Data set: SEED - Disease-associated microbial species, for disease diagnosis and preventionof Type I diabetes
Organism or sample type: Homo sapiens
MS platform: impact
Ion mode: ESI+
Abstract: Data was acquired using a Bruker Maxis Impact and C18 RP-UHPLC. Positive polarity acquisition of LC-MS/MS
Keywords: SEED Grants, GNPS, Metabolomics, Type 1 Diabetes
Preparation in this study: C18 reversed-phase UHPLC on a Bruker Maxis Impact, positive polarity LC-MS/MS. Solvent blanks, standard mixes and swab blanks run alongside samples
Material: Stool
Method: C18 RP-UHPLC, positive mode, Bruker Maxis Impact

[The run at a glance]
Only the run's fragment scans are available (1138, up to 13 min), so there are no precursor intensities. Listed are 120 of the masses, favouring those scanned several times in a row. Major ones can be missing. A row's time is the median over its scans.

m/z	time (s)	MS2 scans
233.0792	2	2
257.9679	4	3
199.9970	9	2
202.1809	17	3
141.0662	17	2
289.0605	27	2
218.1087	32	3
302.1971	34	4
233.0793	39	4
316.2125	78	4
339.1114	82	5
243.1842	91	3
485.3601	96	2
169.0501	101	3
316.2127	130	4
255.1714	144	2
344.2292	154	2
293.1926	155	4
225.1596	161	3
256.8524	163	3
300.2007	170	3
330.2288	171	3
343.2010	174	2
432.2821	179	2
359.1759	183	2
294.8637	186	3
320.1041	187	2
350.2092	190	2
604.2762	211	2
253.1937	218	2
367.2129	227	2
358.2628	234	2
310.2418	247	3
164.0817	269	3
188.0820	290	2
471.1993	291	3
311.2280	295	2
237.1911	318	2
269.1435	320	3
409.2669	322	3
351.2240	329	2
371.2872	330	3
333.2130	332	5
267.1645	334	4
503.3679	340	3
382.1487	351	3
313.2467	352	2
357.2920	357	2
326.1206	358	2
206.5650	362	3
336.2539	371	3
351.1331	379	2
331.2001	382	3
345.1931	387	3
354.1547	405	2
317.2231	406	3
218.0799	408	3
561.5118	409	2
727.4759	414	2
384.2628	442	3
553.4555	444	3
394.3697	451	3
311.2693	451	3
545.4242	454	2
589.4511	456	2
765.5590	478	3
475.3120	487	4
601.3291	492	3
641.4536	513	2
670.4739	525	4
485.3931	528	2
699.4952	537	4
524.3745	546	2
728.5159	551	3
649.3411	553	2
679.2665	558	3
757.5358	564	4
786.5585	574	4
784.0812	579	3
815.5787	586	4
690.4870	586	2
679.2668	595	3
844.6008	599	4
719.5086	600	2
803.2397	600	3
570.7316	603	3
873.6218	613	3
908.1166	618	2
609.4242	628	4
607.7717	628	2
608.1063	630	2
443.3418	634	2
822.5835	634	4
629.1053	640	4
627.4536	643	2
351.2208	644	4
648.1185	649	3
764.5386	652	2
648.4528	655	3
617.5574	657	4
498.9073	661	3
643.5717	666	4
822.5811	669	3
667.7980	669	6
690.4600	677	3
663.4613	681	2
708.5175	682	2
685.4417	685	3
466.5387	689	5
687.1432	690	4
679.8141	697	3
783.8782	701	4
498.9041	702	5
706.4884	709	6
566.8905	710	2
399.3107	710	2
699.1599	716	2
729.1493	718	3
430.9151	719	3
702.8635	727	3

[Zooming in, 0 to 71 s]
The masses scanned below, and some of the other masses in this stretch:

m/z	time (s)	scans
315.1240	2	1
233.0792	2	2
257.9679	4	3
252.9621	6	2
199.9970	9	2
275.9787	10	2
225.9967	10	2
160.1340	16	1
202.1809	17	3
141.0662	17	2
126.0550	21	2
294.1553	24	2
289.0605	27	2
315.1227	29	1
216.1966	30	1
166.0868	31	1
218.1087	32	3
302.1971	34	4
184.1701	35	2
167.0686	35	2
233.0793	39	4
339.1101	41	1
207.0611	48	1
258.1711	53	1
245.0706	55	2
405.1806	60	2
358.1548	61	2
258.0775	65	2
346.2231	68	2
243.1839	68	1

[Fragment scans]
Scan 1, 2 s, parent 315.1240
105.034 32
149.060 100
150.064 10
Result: Likely Diethylene glycol dibenzoate, O=C(OCCOCCOC(=O)c1ccccc1)c1ccccc1 (C18H18O5, [M+H]+). This scan alone may not settle the call.
Candidates for C18H18O5 [M+H]+, with the chance of each: Diethylene glycol dibenzoate, O=C(OCCOCCOC(=O)c1ccccc1)c1ccccc1 (0.86) | not listed (0.14)

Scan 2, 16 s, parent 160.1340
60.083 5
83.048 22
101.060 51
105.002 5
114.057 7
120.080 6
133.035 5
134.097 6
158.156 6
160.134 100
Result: Precursor loses C3H9N to 101.060. Ion formula C8H18NO2+; adduct and structure open. This scan alone may not settle the call.

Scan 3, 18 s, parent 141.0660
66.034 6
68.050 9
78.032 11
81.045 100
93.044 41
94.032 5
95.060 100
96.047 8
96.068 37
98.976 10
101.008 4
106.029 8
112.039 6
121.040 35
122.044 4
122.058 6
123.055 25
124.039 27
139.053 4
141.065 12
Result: Precursor loses NH3 to 124.039, H2O to 123.055, CH2O2 to 95.060, C2H4O2 to 81.045. Tentatively imidazole propionate, O=C(O)CCc1c[nH]cn1 (C6H8N2O2, [M+H]+). Likely class: Azoles.
Candidates for C6H8N2O2 [M+H]+, with the chance of each: imidazole propionate, O=C(O)CCc1c[nH]cn1 (0.65) | not listed (0.35)

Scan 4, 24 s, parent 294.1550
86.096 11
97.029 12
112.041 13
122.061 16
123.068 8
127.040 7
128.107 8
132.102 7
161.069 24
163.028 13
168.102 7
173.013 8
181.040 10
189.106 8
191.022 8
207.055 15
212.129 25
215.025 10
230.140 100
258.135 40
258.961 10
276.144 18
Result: Precursor loses H2O to 276.144, 2 H2O to 258.135, CH2O2 + H2O to 230.140. Assigned product ions: 276.144 C12H22NO6+, 258.135 C12H20NO5+, 230.140 C11H20NO4+, 212.129 C11H18NO3+. Ion C12H24NO7+, likely [M+H]+ of C12H23NO7; structure open.

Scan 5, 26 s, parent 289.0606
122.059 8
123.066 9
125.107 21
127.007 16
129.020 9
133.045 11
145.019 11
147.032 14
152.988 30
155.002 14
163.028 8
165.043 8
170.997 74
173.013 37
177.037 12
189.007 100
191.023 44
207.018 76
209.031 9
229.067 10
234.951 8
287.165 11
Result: Reads as metal adduct ion.

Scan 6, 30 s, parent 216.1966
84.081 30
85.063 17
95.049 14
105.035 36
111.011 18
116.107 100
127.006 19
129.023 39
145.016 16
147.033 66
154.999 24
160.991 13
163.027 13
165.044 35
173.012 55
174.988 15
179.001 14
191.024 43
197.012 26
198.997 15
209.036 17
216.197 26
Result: Best ion formula, uncertain: C12H26NO2+. Some main peaks are unassigned, so the spectrum may be mixed.

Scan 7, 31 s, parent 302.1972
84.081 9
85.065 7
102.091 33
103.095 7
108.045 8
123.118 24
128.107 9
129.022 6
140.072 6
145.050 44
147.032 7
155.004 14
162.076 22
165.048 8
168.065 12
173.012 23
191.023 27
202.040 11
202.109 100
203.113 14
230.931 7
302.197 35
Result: Ion C15H28NO5+, likely [M+H]+ of C15H27NO5; structure open. This scan alone may not settle the call.
Candidates for C15H27NO5 [M+H]+, with the chance of each: CC1(C)CC(O)CC(C)(C)N1CCOC(=O)CCC(=O)O (0.42) | not listed (0.58)

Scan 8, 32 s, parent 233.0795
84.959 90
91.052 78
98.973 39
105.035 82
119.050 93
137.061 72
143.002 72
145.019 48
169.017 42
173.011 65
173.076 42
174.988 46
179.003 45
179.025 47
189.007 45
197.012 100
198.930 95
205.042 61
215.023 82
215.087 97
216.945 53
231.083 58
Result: Best ion formula, uncertain: C11H14NaO4+. This ion alone may not settle the call. Some main peaks are unassigned, so the spectrum may be mixed.

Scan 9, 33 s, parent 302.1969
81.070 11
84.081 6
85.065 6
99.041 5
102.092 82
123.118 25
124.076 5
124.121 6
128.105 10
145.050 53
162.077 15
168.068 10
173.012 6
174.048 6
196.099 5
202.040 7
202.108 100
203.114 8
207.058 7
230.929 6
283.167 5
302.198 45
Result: Ion C15H28NO5+, likely [M+H]+ of C15H27NO5; structure open. This scan alone may not settle the call.
Candidates for C15H27NO5 [M+H]+, with the chance of each: CC1(C)CC(O)CC(C)(C)N1CCOC(=O)CCC(=O)O (0.42) | not listed (0.58)

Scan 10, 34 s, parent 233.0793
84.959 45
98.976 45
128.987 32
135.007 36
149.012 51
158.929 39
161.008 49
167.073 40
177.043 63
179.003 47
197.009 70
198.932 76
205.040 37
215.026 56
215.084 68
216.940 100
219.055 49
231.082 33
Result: Best ion formula, uncertain: C11H14NaO4+. This ion alone may not settle the call. Some main peaks are unassigned, so the spectrum may be mixed.

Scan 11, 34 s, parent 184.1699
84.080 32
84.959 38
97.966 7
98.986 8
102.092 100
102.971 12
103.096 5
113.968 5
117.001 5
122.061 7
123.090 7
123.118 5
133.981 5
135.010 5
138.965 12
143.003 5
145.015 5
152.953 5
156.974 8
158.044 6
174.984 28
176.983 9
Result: Ion C11H22NO+, likely [M+H]+ of C11H21NO; structure open.

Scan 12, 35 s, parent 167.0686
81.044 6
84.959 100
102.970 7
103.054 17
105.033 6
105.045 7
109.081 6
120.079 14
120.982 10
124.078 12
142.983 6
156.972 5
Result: Best ion formula, uncertain: C9H11O3+. This scan alone may not settle the call. Some main peaks are unassigned, so the spectrum may be mixed.

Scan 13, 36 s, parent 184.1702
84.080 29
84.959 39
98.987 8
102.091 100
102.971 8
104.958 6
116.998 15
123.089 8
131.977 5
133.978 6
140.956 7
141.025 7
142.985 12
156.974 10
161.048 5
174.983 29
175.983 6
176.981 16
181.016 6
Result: Assigned ions: 102.091 C5H12NO+, 84.080 C5H10N+. Ion C11H22NO+, likely [M+H]+ of C11H21NO; structure open.

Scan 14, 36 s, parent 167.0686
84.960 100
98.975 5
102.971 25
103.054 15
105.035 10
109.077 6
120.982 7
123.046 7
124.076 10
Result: Reads as inorganic or metal-containing ion.

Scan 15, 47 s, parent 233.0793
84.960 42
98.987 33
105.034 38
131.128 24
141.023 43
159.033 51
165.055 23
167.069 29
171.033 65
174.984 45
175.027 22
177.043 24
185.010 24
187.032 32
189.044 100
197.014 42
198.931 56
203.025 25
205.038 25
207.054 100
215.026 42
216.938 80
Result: Ion formula C11H14NaO4+; adduct and structure open. This ion alone may not settle the call. Some main peaks are unassigned, so the spectrum may be mixed.

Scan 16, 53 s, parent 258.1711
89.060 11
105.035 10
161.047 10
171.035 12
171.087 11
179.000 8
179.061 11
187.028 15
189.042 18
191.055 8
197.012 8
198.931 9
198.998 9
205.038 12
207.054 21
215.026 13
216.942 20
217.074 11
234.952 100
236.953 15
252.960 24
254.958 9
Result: Best ion formula, uncertain: C13H24NO4+. The call may need more than this one scan. Some main peaks are unassigned, so the spectrum may be mixed.

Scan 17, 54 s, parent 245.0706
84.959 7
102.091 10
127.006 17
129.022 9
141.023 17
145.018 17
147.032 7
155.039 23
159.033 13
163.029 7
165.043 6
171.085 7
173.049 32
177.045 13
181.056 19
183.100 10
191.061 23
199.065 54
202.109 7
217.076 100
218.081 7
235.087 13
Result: Precursor loses CO to 217.076, CH2O2 to 199.065, CH2O2 + H2O to 181.056. Ranked ion formulas (unconfirmed): C8H13N4O3S+, score 0.55. If right, neutral C8H12N4O3S, [M+H]+. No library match.

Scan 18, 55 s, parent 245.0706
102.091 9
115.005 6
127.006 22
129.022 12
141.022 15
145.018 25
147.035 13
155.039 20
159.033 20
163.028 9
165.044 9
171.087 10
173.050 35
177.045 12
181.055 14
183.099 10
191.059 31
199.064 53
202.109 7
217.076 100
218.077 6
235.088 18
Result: Reads as metal adduct ion. This scan alone may not settle the call.

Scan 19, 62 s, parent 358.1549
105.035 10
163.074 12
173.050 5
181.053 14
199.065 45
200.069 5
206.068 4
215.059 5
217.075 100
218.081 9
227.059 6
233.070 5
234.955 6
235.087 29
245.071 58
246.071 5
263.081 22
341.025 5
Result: No formula scored well. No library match.

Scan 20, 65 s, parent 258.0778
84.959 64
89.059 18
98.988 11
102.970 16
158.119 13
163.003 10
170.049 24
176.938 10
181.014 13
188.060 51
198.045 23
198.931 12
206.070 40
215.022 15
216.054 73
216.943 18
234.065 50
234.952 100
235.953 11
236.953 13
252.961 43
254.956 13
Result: Small ions: 89.059 C4H9O2+. No formula scored well. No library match.

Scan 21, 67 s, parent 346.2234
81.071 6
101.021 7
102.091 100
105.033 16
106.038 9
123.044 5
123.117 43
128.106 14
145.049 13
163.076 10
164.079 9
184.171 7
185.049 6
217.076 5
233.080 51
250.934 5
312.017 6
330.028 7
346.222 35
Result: Ion C17H32NO6+, likely [M+H]+ of C17H31NO6; structure open.
Candidates for C17H31NO6 [M+H]+, with the chance of each: CC1(C)CC(OC(=O)CCC(=O)OCCO)CC(C)(C)N1CCO (in silico) (0.14) | CC1(C)CC(OCCOC(=O)CCC(=O)O)CC(C)(C)N1CCO (in silico) (0.04) | not listed (0.82)

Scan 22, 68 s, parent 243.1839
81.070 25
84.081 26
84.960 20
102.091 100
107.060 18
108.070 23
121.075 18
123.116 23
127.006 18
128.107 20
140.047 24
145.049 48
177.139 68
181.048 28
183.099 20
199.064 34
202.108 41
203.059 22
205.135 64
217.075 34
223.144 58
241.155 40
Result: Small ions: 84.081 C5H10N+. No formula scored well. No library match.

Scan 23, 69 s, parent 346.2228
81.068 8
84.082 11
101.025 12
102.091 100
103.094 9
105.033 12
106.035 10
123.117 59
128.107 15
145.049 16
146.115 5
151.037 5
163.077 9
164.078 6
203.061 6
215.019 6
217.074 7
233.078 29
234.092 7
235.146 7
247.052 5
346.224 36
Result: Ion C17H32NO6+, likely [M+H]+ of C17H31NO6; structure open. This scan alone may not settle the call.
Candidates for C17H31NO6 [M+H]+, with the chance of each: CC1(C)CC(OC(=O)CCC(=O)OCCO)CC(C)(C)N1CCO (in silico) (0.11) | CC1(C)CC(OCCOC(=O)CCC(=O)O)CC(C)(C)N1CCO (in silico) (0.03) | not listed (0.86)

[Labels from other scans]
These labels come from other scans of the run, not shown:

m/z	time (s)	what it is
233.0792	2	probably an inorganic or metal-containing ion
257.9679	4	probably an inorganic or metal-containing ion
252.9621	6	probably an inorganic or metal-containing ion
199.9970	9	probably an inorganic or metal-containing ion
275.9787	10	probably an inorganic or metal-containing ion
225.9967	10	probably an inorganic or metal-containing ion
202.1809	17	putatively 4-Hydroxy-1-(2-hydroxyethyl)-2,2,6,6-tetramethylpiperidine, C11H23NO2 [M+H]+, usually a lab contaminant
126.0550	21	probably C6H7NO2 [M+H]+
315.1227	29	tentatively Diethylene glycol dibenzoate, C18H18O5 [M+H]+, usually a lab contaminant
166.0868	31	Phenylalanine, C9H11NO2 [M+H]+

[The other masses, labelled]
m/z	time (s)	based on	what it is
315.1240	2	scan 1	likely Diethylene glycol dibenzoate, C18H18O5 [M+H]+, usually a lab contaminant
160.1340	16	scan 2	probably C8H18NO2+
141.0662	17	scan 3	tentatively imidazole propionate, C6H8N2O2 [M+H]+
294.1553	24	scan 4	probably C12H23NO7 [M+H]+
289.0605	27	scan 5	probably a metal adduct ion
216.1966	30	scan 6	tentatively C12H26NO2+ (the spectrum may be mixed)
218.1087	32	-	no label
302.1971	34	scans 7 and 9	probably C15H27NO5 [M+H]+
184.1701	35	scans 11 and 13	probably C11H21NO [M+H]+
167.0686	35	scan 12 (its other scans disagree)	tentatively C9H11O3+ (the spectrum may be mixed)
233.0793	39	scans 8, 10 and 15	tentatively C11H14NaO4+ (the spectrum may be mixed)
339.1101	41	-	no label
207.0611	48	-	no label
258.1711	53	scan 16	tentatively C13H24NO4+ (the spectrum may be mixed)
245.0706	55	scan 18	probably a metal adduct ion
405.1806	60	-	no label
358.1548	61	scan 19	no label
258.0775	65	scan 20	no label
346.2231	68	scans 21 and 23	probably C17H31NO6 [M+H]+
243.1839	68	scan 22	no label